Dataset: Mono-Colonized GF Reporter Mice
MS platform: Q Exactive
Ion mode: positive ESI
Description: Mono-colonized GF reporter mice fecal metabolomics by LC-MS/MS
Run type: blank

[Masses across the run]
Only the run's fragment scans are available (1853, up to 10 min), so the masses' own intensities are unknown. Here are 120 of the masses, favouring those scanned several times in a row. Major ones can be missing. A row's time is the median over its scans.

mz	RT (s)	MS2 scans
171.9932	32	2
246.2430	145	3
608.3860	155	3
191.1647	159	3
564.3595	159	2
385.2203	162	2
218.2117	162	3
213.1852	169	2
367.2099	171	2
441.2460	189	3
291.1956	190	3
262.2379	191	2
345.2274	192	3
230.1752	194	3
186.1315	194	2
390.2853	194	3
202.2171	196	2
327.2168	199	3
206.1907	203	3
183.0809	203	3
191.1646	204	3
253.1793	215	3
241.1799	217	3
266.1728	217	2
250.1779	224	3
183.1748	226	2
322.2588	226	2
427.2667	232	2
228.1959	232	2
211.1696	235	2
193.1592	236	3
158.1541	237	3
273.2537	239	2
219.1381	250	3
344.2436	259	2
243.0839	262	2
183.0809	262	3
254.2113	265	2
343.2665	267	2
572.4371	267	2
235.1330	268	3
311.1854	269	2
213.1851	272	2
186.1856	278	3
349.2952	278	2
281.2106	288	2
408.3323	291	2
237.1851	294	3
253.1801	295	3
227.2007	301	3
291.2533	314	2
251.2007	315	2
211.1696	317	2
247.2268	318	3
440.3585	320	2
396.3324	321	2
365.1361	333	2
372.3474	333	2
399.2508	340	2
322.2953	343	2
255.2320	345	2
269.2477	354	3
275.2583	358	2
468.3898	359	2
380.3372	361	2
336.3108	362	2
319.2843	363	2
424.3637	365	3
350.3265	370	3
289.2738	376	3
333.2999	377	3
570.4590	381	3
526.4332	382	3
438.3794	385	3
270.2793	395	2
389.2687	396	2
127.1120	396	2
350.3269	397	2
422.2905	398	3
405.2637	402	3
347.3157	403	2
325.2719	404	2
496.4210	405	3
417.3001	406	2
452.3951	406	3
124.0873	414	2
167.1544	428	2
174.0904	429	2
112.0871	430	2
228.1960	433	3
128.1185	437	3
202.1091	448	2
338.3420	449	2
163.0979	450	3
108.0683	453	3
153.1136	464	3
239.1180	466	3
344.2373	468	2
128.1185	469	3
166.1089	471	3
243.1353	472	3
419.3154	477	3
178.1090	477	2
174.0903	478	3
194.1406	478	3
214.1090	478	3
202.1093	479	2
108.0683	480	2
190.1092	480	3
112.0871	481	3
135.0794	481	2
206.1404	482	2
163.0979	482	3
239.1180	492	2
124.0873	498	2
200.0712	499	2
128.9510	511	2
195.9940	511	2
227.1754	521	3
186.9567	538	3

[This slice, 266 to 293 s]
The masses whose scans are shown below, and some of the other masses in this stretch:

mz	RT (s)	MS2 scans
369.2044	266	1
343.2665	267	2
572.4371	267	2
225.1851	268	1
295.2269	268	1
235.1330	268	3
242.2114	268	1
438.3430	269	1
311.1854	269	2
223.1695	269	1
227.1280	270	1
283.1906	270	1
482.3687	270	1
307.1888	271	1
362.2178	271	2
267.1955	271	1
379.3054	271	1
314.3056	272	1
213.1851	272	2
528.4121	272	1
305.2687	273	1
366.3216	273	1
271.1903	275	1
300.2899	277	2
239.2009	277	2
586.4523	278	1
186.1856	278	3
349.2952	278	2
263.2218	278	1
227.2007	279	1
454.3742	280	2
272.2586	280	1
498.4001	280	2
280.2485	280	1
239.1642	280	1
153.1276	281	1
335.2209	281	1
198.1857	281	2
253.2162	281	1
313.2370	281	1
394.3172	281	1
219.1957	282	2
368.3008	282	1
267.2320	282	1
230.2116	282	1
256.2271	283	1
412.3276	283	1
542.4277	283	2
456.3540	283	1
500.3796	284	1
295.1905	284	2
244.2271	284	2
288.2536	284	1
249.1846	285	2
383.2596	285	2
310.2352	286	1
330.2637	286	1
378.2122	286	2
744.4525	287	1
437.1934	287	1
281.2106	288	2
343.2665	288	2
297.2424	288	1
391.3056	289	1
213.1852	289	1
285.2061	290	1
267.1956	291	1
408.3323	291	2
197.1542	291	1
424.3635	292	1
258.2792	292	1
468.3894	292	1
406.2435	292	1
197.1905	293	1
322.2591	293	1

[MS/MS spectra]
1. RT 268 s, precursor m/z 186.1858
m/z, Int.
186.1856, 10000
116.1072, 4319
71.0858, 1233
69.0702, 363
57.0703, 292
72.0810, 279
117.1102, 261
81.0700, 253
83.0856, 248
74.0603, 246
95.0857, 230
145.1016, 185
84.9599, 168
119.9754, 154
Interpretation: Likely formula C11H23NO ([M+H]+, ion C11H24NO+). (p = 0.93).
Peak formulas, by exact mass:
  186.1856 = precursor
  116.1072 = C6H14NO+ loss of C5H10
  95.0857 = C7H11+
  83.0856 = C6H11+
  81.0700 = C6H9+
  74.0603 = C3H8NO+
  72.0810 = C4H10N+
  71.0858 = C5H11+
  69.0702 = C5H9+
  57.0703 = C4H9+
Possible structures for C11H23NO [M+H]+ (probability):
  4-methyl-N-(2-methylbutyl)pentanamide, CCC(C)CNC(=O)CCC(C)C (18%)
  CCC(C)CNC(=O)C(C)C(C)C (in silico) (13%)
  N-[(2S)-2-methylbutyl]hexanamide, CCCCCC(=O)NCC(C)CC (11%)
  N-pentylhexanamide, CCCCCNC(=O)CCCCC (5%)
  3-methyl-N-(2-methylbutyl)pentanamide, CCC(C)CNC(=O)CC(C)CC (3%)
  none of these (50%)

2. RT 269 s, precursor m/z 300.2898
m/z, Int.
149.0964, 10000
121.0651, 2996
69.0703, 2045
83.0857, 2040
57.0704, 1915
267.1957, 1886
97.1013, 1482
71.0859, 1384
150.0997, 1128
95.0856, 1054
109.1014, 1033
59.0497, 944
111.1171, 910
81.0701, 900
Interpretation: Best ion formula, uncertain: C18H38NO2+.

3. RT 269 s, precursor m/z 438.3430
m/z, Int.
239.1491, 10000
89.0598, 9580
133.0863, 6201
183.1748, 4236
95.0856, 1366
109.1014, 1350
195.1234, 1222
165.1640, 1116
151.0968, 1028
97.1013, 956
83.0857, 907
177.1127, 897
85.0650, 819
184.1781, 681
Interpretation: Likely formula C22H44O7 ([M+NH4]+, ion C22H48NO7+). (p = 0.96).
Peak formulas, by exact mass:
  239.1491 = C10H23O6+
  195.1234 = C8H19O5+
  183.1748 = C12H23O+
  177.1127 = C8H17O4+
  165.1640 = C12H21+
  151.0968 = C6H15O4+
  133.0863 = C6H13O3+
  109.1014 = C8H13+
  97.1013 = C7H13+
  95.0856 = C7H11+
  89.0598 = C4H9O2+
  85.0650 = C5H9O+
  83.0857 = C6H11+

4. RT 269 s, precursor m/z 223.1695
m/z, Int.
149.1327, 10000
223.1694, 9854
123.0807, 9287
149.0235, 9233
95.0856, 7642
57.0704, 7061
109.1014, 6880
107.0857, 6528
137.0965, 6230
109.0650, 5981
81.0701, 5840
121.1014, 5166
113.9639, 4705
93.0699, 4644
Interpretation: Composition C14H23O2+; not identified further. (p = 0.99).
Peak formulas, by exact mass:
  223.1694 = precursor
  149.1327 = C11H17+ loss of C3H6O2
  137.0965 = C9H13O+ loss of C5H10O
  123.0807 = C8H11O+
  109.1014 = C8H13+
  109.0650 = C7H9O+
  107.0857 = C8H11+
  95.0856 = C7H11+
  93.0699 = C7H9+
  81.0701 = C6H9+
  57.0704 = C4H9+

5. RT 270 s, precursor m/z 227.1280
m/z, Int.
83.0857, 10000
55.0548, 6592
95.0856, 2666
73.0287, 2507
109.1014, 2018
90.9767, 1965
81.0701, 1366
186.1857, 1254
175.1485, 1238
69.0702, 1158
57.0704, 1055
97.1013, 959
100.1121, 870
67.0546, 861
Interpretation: Likely formula C12H18O4 ([M+H]+, ion C12H19O4+). (p = 0.97).
Peak formulas, by exact mass:
  109.1014 = C8H13+
  97.1013 = C7H13+
  95.0856 = C7H11+
  83.0857 = C6H11+
  81.0701 = C6H9+
  73.0287 = C3H5O2+
  69.0702 = C5H9+
  67.0546 = C5H7+
  57.0704 = C4H9+
  55.0548 = C4H7+
Possible structures for C12H18O4 [M+H]+ (probability):
  1,6-Bis(acryloyloxy)hexane, C=CC(=O)OCCCCCCOC(=O)C=C (20%)
  (3-methyl-5-prop-2-enoyloxypentyl) prop-2-enoate, C=CC(=O)OCCC(C)CCOC(=O)C=C (4%)
  none of these (76%)

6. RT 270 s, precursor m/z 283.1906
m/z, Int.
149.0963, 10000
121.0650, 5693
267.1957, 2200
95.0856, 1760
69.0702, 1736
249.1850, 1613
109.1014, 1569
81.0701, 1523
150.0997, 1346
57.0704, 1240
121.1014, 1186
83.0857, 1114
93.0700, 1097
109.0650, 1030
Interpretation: Likely formula C16H26O4 ([M+H]+, ion C16H27O4+). (p = 0.92).
Peak formulas, by exact mass:
  149.0963 = C10H13O+
  121.0650 = C8H9O+
  109.1014 = C8H13+
  109.0650 = C7H9O+
  95.0856 = C7H11+
  93.0700 = C7H9+
  83.0857 = C6H11+
  81.0701 = C6H9+
  69.0702 = C5H9+
  57.0704 = C4H9+

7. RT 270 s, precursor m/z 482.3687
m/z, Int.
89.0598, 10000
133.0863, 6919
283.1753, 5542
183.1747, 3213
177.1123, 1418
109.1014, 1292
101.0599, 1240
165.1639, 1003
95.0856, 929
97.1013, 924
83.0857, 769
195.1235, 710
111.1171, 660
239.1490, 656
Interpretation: Likely formula C24H48O8 ([M+NH4]+, ion C24H52NO8+). (p = 0.98).
Peak formulas, by exact mass:
  283.1753 = C12H27O7+
  239.1490 = C10H23O6+
  195.1235 = C8H19O5+
  183.1747 = C12H23O+
  177.1123 = C8H17O4+
  165.1639 = C12H21+
  133.0863 = C6H13O3+
  111.1171 = C8H15+
  109.1014 = C8H13+
  101.0599 = C5H9O2+
  97.1013 = C7H13+
  95.0856 = C7H11+
  89.0598 = C4H9O2+
  83.0857 = C6H11+

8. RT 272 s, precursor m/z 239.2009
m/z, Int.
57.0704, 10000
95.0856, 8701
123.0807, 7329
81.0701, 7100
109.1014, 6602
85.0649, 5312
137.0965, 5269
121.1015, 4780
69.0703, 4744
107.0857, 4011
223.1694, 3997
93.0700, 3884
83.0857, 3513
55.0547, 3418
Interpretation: Likely formula C15H26O2 ([M+H]+, ion C15H27O2+). (p = 0.88).
Peak formulas, by exact mass:
  223.1694 = C14H23O2+ loss of CH4
  137.0965 = C9H13O+
  123.0807 = C8H11O+
  109.1014 = C8H13+
  107.0857 = C8H11+
  95.0856 = C7H11+
  93.0700 = C7H9+
  85.0649 = C5H9O+
  83.0857 = C6H11+
  81.0701 = C6H9+
  69.0703 = C5H9+
  57.0704 = C4H9+
  55.0547 = C4H7+

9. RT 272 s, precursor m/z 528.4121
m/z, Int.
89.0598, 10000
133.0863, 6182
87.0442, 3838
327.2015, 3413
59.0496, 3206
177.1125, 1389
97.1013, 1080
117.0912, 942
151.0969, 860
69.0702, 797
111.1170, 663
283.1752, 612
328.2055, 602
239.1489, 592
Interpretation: Likely formula C26H54O9 ([M+NH4]+, ion C26H58NO9+). (p = 0.94).
Peak formulas, by exact mass:
  327.2015 = C14H31O8+
  283.1752 = C12H27O7+
  239.1489 = C10H23O6+
  177.1125 = C8H17O4+
  151.0969 = C6H15O4+
  133.0863 = C6H13O3+
  117.0912 = C6H13O2+
  111.1170 = C8H15+
  97.1013 = C7H13+
  89.0598 = C4H9O2+
  87.0442 = C4H7O2+
  69.0702 = C5H9+
  59.0496 = C3H7O+
Possible structures for C26H54O9 [M+NH4]+ (probability):
  CCCCCCCCCCC(O)COCCOCCOCCOCCOCCOCCOCCO (15%)
  OCCCCCCCCCCCCOCCOCCOCCOCCOCCOCCOCCO (in silico) (5%)
  CCCCCCCCCCCC(O)OCCOCCOCCOCCOCCOCCOCCO (in silico) (3%)
  none of these (77%)

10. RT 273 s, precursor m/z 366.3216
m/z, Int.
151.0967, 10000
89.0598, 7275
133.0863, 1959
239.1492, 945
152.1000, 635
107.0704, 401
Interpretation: Composition C19H44NO5+; not identified further. Another ion of the same compound would help confirm this. (p = 0.95).
Peak formulas, by exact mass:
  151.0967 = C6H15O4+
  107.0704 = C4H11O3+

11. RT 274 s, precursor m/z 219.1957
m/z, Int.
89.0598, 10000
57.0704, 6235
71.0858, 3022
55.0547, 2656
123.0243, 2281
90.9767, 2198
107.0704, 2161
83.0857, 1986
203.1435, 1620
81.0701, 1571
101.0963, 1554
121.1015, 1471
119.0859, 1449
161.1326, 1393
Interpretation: Likely formula C12H26O3 ([M+H]+, ion C12H27O3+). (p = 0.96).
Peak formulas, by exact mass:
  107.0704 = C4H11O3+
  101.0963 = C6H13O+
  83.0857 = C6H11+
  81.0701 = C6H9+
  71.0858 = C5H11+
  57.0704 = C4H9+
  55.0547 = C4H7+
Possible structures for C12H26O3 [M+H]+ (probability):
  1-[2-(2-butoxyethoxy)ethoxy]butane, CCCCOCCOCCOCCCC (48%)
  none of these (52%)

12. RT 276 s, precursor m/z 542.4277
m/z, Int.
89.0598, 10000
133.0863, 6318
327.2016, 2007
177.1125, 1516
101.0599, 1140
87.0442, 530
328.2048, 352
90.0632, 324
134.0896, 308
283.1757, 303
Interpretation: Likely formula C27H56O9 ([M+NH4]+, ion C27H60NO9+). (p = 0.96).
Peak formulas, by exact mass:
  327.2016 = C14H31O8+
  177.1125 = C8H17O4+
  133.0863 = C6H13O3+
  101.0599 = C5H9O2+
  89.0598 = C4H9O2+
  87.0442 = C4H7O2+
Possible structures for C27H56O9 [M+NH4]+ (probability):
  CCCCCCCCCCCOCCOCCOCCOCCOCCOCCOCCOCCO (18%)
  CCCCCCCCCC(C)OCCOCCOCCOCCOCCOCCOCCOCCO (in silico) (10%)
  CCCCCCCCC(CC)OCCOCCOCCOCCOCCOCCOCCOCCO (in silico) (4%)
  none of these (68%)

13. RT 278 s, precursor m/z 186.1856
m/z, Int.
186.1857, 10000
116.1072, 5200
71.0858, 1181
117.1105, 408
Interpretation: Likely formula C11H23NO ([M+H]+, ion C11H24NO+). (p = 0.98).
Peak formulas, by exact mass:
  186.1857 = precursor
  116.1072 = C6H14NO+ loss of C5H10
  71.0858 = C5H11+
Possible structures for C11H23NO [M+H]+ (probability):
  4-methyl-N-(2-methylbutyl)pentanamide, CCC(C)CNC(=O)CCC(C)C (18%)
  CCC(C)CNC(=O)C(C)C(C)C (in silico) (13%)
  N-[(2S)-2-methylbutyl]hexanamide, CCCCCC(=O)NCC(C)CC (11%)
  N-pentylhexanamide, CCCCCNC(=O)CCCCC (5%)
  3-methyl-N-(2-methylbutyl)pentanamide, CCC(C)CNC(=O)CC(C)CC (3%)
  none of these (50%)

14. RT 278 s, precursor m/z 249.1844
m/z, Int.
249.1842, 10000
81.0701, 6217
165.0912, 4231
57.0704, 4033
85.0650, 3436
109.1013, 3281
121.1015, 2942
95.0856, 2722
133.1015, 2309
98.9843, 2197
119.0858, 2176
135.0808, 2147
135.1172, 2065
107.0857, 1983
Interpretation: Best ion formula, uncertain: C16H25O2+. Another ion of the same compound would help confirm this. (p = 0.73).
Peak formulas, by exact mass:
  249.1842 = precursor
  165.0912 = C10H13O2+ loss of C6H12
  135.1172 = C10H15+
  135.0808 = C9H11O+
  133.1015 = C10H13+
  119.0858 = C9H11+
  109.1013 = C8H13+
  107.0857 = C8H11+
  95.0856 = C7H11+
  85.0650 = C5H9O+
  81.0701 = C6H9+
  57.0704 = C4H9+

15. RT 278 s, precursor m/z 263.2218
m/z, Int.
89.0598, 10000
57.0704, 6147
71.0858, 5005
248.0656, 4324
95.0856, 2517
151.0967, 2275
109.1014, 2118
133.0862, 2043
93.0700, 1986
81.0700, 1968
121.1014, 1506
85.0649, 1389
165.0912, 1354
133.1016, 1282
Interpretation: Likely formula C14H30O4 ([M+H]+, ion C14H31O4+). (p = 0.98).
Peak formulas, by exact mass:
  151.0967 = C6H15O4+
  133.1016 = C10H13+
  109.1014 = C8H13+
  95.0856 = C7H11+
  93.0700 = C7H9+
  85.0649 = C5H9O+
  81.0700 = C6H9+
  71.0858 = C5H11+
  57.0704 = C4H9+

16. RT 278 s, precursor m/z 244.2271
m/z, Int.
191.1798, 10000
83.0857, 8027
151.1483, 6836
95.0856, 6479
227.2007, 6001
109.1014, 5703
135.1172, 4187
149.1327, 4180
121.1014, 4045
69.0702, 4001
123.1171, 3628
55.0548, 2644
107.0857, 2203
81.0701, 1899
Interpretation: Composition C14H30NO2+; not identified further. (p = 1.00).
Peak formulas, by exact mass:
  227.2007 = C14H27O2+ loss of NH3
  191.1798 = C14H23+ loss of 2 H2O + NH3
  151.1483 = C11H19+
  149.1327 = C11H17+
  123.1171 = C9H15+
  109.1014 = C8H13+
  107.0857 = C8H11+
  95.0856 = C7H11+
  83.0857 = C6H11+
  81.0701 = C6H9+
  69.0702 = C5H9+
  55.0548 = C4H7+

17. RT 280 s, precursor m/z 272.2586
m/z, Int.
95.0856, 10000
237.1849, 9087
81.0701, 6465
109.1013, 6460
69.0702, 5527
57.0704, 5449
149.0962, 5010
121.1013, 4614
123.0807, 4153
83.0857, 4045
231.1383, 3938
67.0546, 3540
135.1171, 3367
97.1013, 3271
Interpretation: Composition C16H34NO2+; not identified further. (p = 0.95).
Peak formulas, by exact mass:
  135.1171 = C10H15+
  123.0807 = C8H11O+
  109.1013 = C8H13+
  97.1013 = C7H13+
  95.0856 = C7H11+
  83.0857 = C6H11+
  81.0701 = C6H9+
  69.0702 = C5H9+
  67.0546 = C5H7+
  57.0704 = C4H9+

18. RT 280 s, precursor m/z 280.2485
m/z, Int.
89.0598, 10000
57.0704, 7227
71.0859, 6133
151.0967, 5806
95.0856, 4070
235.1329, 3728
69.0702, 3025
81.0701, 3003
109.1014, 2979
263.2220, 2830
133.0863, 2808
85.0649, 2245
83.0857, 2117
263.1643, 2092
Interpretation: Elutes with scan 15, and the two masses fit one molecule, C14H30O4, as [M+H]+ there and [M+NH4]+ here. So this ion is probably C14H34NO4+.
Peak formulas, by exact mass:
  263.2220 = C14H31O4+ loss of NH3
  151.0967 = C6H15O4+
  109.1014 = C8H13+
  95.0856 = C7H11+
  85.0649 = C5H9O+
  83.0857 = C6H11+
  81.0701 = C6H9+
  71.0859 = C5H11+
  69.0702 = C5H9+
  57.0704 = C4H9+

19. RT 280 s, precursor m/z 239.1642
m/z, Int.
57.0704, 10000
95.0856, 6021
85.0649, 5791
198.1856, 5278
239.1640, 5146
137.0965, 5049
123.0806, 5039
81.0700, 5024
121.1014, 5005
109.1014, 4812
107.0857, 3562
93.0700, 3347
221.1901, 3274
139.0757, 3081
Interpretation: Composition C14H23O3+; not identified further. (p = 1.00).
Peak formulas, by exact mass:
  239.1640 = precursor
  139.0757 = C8H11O2+
  137.0965 = C9H13O+
  123.0806 = C8H11O+
  109.1014 = C8H13+
  107.0857 = C8H11+
  95.0856 = C7H11+
  93.0700 = C7H9+
  85.0649 = C5H9O+
  81.0700 = C6H9+
  57.0704 = C4H9+

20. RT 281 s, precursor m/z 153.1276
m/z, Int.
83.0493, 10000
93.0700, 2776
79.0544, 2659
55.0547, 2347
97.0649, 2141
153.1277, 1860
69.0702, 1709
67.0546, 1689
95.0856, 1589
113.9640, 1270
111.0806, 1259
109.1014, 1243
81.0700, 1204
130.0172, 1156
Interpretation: Composition C10H17O+; not identified further. (p = 1.00).
Peak formulas, by exact mass:
  153.1277 = precursor
  111.0806 = C7H11O+ loss of C3H6
  109.1014 = C8H13+ loss of C2H4O
  97.0649 = C6H9O+ loss of C4H8
  95.0856 = C7H11+ loss of C3H6O
  93.0700 = C7H9+ loss of C3H8O
  83.0493 = C5H7O+ loss of C5H10
  81.0700 = C6H9+ loss of C4H8O
  79.0544 = C6H7+ loss of C4H10O
  69.0702 = C5H9+ loss of C5H8O
  67.0546 = C5H7+ loss of C5H10O
  55.0547 = C4H7+ loss of C6H10O

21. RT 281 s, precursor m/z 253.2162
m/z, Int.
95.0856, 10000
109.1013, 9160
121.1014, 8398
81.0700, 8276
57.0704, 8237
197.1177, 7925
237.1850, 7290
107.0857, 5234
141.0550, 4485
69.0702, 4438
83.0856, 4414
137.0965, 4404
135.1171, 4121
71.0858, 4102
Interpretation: Composition C16H29O2+; not identified further. (p = 1.00).
Peak formulas, by exact mass:
  237.1850 = C15H25O2+ loss of CH4
  137.0965 = C9H13O+
  135.1171 = C10H15+
  109.1013 = C8H13+
  107.0857 = C8H11+
  95.0856 = C7H11+
  83.0856 = C6H11+
  81.0700 = C6H9+
  71.0858 = C5H11+
  69.0702 = C5H9+
  57.0704 = C4H9+

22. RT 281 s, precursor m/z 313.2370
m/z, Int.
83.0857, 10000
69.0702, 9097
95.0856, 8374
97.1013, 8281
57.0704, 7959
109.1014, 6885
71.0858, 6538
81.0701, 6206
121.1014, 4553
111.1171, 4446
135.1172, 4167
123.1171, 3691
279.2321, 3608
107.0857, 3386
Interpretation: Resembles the [M+H]+ spectrum of FA 18:2;O (m/z 297.2424); the precursor differs by +O. So [M+H]+ of C18H32O4. Most simply an extra oxygen (hydroxylated or oxidized form), position undetermined. The link is tentative.
Peak formulas, by exact mass:
  135.1172 = C10H15+
  123.1171 = C9H15+
  111.1171 = C8H15+
  109.1014 = C8H13+
  107.0857 = C8H11+
  97.1013 = C7H13+
  95.0856 = C7H11+
  83.0857 = C6H11+
  81.0701 = C6H9+
  71.0858 = C5H11+
  69.0702 = C5H9+
  57.0704 = C4H9+

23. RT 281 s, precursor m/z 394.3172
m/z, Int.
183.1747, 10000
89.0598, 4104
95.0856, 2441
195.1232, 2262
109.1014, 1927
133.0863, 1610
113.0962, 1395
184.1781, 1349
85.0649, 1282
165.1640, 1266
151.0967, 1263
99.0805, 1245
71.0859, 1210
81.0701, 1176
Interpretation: Likely formula C20H40O6 ([M+NH4]+, ion C20H44NO6+). (p = 0.93).
Peak formulas, by exact mass:
  195.1232 = C8H19O5+
  183.1747 = C12H23O+
  165.1640 = C12H21+
  151.0967 = C6H15O4+
  133.0863 = C6H13O3+
  113.0962 = C7H13O+
  109.1014 = C8H13+
  99.0805 = C6H11O+
  95.0856 = C7H11+
  89.0598 = C4H9O2+
  85.0649 = C5H9O+
  81.0701 = C6H9+
  71.0859 = C5H11+

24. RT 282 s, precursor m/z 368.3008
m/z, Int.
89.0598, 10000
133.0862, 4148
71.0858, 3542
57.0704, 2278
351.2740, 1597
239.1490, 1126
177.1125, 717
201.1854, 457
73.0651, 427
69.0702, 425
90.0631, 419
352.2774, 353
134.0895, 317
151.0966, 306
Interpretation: Likely formula C18H38O6 ([M+NH4]+, ion C18H42NO6+). (p = 1.00).
Peak formulas, by exact mass:
  351.2740 = C18H39O6+ loss of NH3
  239.1490 = C10H23O6+
  201.1854 = C12H25O2+
  177.1125 = C8H17O4+
  133.0862 = C6H13O3+
  89.0598 = C4H9O2+
  73.0651 = C4H9O+
  71.0858 = C5H11+
  69.0702 = C5H9+
  57.0704 = C4H9+
Possible structures for C18H38O6 [M+NH4]+ (probability):
  3,6,9,12,15-Pentaoxatricosan-1-ol, CCCCCCCCOCCOCCOCCOCCOCCO (29%)
  CCC(C)CCCCOCCOCCOCCOCCOCCO (11%)
  none of these (60%)

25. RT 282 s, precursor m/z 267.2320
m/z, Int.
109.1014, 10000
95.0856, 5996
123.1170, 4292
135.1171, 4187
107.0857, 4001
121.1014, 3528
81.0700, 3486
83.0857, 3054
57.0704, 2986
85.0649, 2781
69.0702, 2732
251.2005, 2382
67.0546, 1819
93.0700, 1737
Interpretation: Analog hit: FA 18:1 | [M+H]+ | delta -16.0313 | -CH4. Formula C17H30O2, [M+H]+. The formula is firmer than the structure.
Peak formulas, by exact mass:
  135.1171 = C10H15+
  123.1170 = C9H15+
  109.1014 = C8H13+
  107.0857 = C8H11+
  95.0856 = C7H11+
  93.0700 = C7H9+
  85.0649 = C5H9O+
  83.0857 = C6H11+
  81.0700 = C6H9+
  69.0702 = C5H9+
  67.0546 = C5H7+
  57.0704 = C4H9+

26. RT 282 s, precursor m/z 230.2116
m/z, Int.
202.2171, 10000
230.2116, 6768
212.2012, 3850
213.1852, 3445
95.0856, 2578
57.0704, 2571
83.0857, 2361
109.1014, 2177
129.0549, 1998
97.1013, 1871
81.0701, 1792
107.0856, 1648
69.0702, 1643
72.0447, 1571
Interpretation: Composition C13H28NO2+; not identified further. (p = 0.98).
Peak formulas, by exact mass:
  230.2116 = precursor
  213.1852 = C13H25O2+ loss of NH3
  212.2012 = C13H26NO+ loss of H2O
  202.2171 = C12H28NO+ loss of CO
  109.1014 = C8H13+
  107.0856 = C8H11+
  97.1013 = C7H13+
  95.0856 = C7H11+
  83.0857 = C6H11+
  81.0701 = C6H9+
  69.0702 = C5H9+
  57.0704 = C4H9+

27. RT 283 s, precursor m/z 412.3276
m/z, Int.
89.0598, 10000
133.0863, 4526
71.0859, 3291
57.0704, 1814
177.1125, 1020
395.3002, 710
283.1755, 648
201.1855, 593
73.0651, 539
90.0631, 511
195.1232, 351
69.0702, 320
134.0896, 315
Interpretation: Likely formula C20H42O7 ([M+NH4]+, ion C20H46NO7+). (p = 0.99). Likely class: Organooxygen compounds.
Peak formulas, by exact mass:
  395.3002 = C20H43O7+ loss of NH3
  283.1755 = C12H27O7+
  201.1855 = C12H25O2+
  177.1125 = C8H17O4+
  133.0863 = C6H13O3+
  89.0598 = C4H9O2+
  73.0651 = C4H9O+
  71.0859 = C5H11+
  57.0704 = C4H9+
Possible structures for C20H42O7 [M+NH4]+ (probability):
  CCCCCCCCOCCOCCOCCOCCOCCOCCO (47%)
  CCCCC(CC)COCCOCCOCCOCCOCCOCCO (4%)
  none of these (49%)

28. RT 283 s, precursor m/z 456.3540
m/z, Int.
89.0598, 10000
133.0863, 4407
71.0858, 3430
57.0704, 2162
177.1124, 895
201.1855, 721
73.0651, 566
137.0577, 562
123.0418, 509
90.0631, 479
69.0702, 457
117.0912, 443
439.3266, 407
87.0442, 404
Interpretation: Likely formula C22H46O8 ([M+NH4]+, ion C22H50NO8+). (p = 0.98).
Peak formulas, by exact mass:
  439.3266 = C22H47O8+ loss of NH3
  201.1855 = C12H25O2+
  177.1124 = C8H17O4+
  133.0863 = C6H13O3+
  117.0912 = C6H13O2+
  89.0598 = C4H9O2+
  87.0442 = C4H7O2+
  73.0651 = C4H9O+
  71.0858 = C5H11+
  69.0702 = C5H9+
  57.0704 = C4H9+
Possible structures for C22H46O8 [M+NH4]+ (probability):
  CCCCCCCCOCCOCCOCCOCCOCCOCCOCCO (47%)
  CCCCC(CC)COCCOCCOCCOCCOCCOCCOCCO (9%)
  none of these (44%)

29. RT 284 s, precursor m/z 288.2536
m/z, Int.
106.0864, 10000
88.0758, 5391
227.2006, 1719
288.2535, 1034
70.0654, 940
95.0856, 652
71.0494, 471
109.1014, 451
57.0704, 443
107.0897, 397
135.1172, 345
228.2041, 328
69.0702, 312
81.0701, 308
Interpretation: [M+H]+, C16H33NO3, CCCCCCCCCCCC(=O)N(CCO)CCO, Lauryl diethanolamide [level 2] The spectrum does not place double bonds or branches.
Peak formulas, by exact mass:
  288.2535 = precursor
  227.2006 = C14H27O2+ loss of C2H7NO
  109.1014 = C8H13+
  106.0864 = C4H12NO2+
  95.0856 = C7H11+
  88.0758 = C4H10NO+
  81.0701 = C6H9+
  70.0654 = C4H8N+
  57.0704 = C4H9+

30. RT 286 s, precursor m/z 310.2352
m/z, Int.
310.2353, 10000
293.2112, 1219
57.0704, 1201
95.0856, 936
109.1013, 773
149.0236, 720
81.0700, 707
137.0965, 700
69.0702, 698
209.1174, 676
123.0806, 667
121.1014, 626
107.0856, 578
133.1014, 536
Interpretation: Appears at about the same time as scan 29, and together they fit one molecule, C16H33NO3, as [M+H]+ there and [M+Na]+ here. So this ion is probably C16H33NNaO3+.
Peak formulas, by exact mass:
  310.2353 = precursor
  137.0965 = C9H13O+
  133.1014 = C10H13+
  123.0806 = C8H11O+
  109.1013 = C8H13+
  107.0856 = C8H11+
  95.0856 = C7H11+
  81.0700 = C6H9+
  69.0702 = C5H9+
  57.0704 = C4H9+

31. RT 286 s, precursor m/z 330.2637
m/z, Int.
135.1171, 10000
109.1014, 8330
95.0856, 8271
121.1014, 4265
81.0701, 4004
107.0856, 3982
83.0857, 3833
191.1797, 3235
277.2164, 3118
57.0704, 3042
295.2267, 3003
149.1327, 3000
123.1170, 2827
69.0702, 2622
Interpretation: Comes out with scan 22, and together they fit one molecule, C18H32O4, as [M+H]+ there and [M+NH4]+ here. That would make the ion C18H36NO4+.
Peak formulas, by exact mass:
  295.2267 = C18H31O3+ loss of H2O + NH3
  277.2164 = C18H29O2+ loss of 2 H2O + NH3
  149.1327 = C11H17+
  135.1171 = C10H15+
  123.1170 = C9H15+
  109.1014 = C8H13+
  107.0856 = C8H11+
  95.0856 = C7H11+
  83.0857 = C6H11+
  81.0701 = C6H9+
  69.0702 = C5H9+
  57.0704 = C4H9+

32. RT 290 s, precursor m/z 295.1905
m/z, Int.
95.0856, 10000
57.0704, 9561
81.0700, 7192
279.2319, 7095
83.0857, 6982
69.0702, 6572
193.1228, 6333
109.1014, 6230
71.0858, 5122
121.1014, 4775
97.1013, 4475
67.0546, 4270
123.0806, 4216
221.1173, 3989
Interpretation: Composition C17H27O4+; not identified further. (p = 0.98).
Peak formulas, by exact mass:
  221.1173 = C13H17O3+ loss of C4H10O
  193.1228 = C12H17O2+
  123.0806 = C8H11O+
  109.1014 = C8H13+
  97.1013 = C7H13+
  95.0856 = C7H11+
  83.0857 = C6H11+
  81.0700 = C6H9+
  71.0858 = C5H11+
  69.0702 = C5H9+
  67.0546 = C5H7+
  57.0704 = C4H9+

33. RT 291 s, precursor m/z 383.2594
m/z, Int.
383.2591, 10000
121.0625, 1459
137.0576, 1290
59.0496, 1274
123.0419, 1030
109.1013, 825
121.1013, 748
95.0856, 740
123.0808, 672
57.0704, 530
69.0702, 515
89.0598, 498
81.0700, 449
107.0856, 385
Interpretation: Best ion formula, uncertain: C25H35O3+. (p = 0.70).
Peak formulas, by exact mass:
  383.2591 = precursor
  123.0808 = C8H11O+
  109.1013 = C8H13+
  107.0856 = C8H11+
  95.0856 = C7H11+
  81.0700 = C6H9+
  69.0702 = C5H9+
  59.0496 = C3H7O+
  57.0704 = C4H9+

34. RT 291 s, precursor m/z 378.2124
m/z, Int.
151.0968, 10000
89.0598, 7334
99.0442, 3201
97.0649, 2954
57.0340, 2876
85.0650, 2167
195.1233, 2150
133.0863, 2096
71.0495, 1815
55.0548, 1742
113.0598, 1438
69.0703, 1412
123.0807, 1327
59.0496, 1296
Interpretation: Likely formula C17H28O8 ([M+NH4]+, ion C17H32NO8+). (p = 0.79).
Peak formulas, by exact mass:
  195.1233 = C8H19O5+
  151.0968 = C6H15O4+
  133.0863 = C6H13O3+
  123.0807 = C8H11O+
  113.0598 = C6H9O2+
  99.0442 = C5H7O2+
  97.0649 = C6H9O+
  89.0598 = C4H9O2+
  85.0650 = C5H9O+
  71.0495 = C4H7O+
  69.0703 = C5H9+
  59.0496 = C3H7O+
  57.0340 = C3H5O+
  55.0548 = C4H7+
Possible structures for C17H28O8 [M+NH4]+ (probability):
  C(OCC(COCC1CO1)(COCC1CO1)COCC1CO1)C1CO1 (37%)
  none of these (63%)

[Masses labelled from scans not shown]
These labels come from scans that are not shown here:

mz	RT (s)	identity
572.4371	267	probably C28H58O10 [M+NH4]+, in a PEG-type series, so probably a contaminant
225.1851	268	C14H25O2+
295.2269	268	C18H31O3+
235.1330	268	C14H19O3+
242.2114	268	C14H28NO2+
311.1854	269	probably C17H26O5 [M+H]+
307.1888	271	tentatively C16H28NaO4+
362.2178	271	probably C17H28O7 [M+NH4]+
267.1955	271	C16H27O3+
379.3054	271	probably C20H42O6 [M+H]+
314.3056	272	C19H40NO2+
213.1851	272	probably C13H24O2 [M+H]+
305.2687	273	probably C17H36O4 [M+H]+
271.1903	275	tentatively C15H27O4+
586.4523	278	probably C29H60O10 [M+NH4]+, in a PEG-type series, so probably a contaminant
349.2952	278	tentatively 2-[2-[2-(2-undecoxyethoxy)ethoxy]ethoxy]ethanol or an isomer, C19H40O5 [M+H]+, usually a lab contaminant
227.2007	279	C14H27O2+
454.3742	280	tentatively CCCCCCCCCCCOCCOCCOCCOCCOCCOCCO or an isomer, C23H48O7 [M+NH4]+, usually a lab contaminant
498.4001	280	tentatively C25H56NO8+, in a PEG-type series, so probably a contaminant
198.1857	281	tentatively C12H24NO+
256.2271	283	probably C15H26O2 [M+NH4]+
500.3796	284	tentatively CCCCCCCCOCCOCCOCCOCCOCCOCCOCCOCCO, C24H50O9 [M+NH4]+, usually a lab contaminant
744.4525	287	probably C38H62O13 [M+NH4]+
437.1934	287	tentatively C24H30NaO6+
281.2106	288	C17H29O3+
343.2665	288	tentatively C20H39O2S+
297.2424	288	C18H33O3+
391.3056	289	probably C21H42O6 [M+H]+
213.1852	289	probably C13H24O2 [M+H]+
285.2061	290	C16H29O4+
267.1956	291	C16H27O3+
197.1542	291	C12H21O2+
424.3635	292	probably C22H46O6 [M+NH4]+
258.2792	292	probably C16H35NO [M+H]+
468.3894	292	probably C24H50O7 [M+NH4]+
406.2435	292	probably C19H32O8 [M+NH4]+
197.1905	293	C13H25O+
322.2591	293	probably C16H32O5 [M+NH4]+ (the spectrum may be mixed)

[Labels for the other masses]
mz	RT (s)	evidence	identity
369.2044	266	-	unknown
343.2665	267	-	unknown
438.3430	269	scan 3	probably C22H44O7 [M+NH4]+
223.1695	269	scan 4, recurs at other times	C14H23O2+ (perhaps background, or a peak's tail)
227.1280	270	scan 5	probably C12H18O4 [M+H]+
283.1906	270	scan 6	probably C16H26O4 [M+H]+
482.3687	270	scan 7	probably C24H48O8 [M+NH4]+
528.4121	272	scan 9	probably C26H54O9 [M+NH4]+, in a PEG-type series, so probably a contaminant
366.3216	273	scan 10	probably C19H44NO5+, in a PEG-type series, so probably a contaminant
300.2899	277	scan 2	tentatively C18H38NO2+
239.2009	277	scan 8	probably C15H26O2 [M+H]+
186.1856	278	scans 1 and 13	probably C11H23NO [M+H]+
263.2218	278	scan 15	probably C14H30O4 [M+H]+
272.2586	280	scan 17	C16H34NO2+
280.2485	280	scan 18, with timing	probably [M+NH4]+ of the molecule that gives 263.2218 (C14H30O4)
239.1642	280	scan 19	C14H23O3+
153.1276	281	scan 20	C10H17O+
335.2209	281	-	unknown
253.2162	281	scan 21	C16H29O2+
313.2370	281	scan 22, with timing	probably [M+H]+ of the molecule that gives 330.2637 (C18H32O4)
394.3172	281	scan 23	probably C20H40O6 [M+NH4]+
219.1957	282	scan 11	probably C12H26O3 [M+H]+
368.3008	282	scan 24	probably C18H38O6 [M+NH4]+
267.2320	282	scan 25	probably C17H30O2 [M+H]+
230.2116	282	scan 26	C13H28NO2+
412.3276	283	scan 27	probably C20H42O7 [M+NH4]+
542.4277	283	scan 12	probably C27H56O9 [M+NH4]+, in a PEG-type series, so probably a contaminant
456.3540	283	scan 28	probably C22H46O8 [M+NH4]+
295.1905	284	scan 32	C17H27O4+
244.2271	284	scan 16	C14H30NO2+
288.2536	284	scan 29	putatively Lauryl diethanolamide or an isomer, C16H33NO3 [M+H]+, usually a lab contaminant
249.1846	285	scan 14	tentatively C16H25O2+
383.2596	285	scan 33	tentatively C25H35O3+
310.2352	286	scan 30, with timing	probably [M+Na]+ of the molecule that gives 288.2536 (putatively Lauryl diethanolamide or an isomer), usually a lab contaminant
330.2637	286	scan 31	probably C18H32O4 [M+NH4]+
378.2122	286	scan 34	probably C17H28O8 [M+NH4]+
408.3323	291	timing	probably [M+NH4]+ of the molecule that gives 391.3056 (C21H42O6)

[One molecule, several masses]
- At 278 s, 2 masses probably come from one molecule, C14H30O4: 263.2218 [M+H]+ and 280.2485 [M+NH4]+.
- At 284 s, 2 masses probably come from one molecule, putatively Lauryl diethanolamide or an isomer (C16H33NO3), usually a lab contaminant: 288.2536 [M+H]+ and 310.2352 [M+Na]+.
- At 286 s, 2 masses probably come from one molecule, C18H32O4: 330.2637 [M+NH4]+ and 313.2370 [M+H]+.
- At 289 s, 2 masses probably come from one molecule, C21H42O6: 391.3056 [M+H]+ and 408.3323 [M+NH4]+.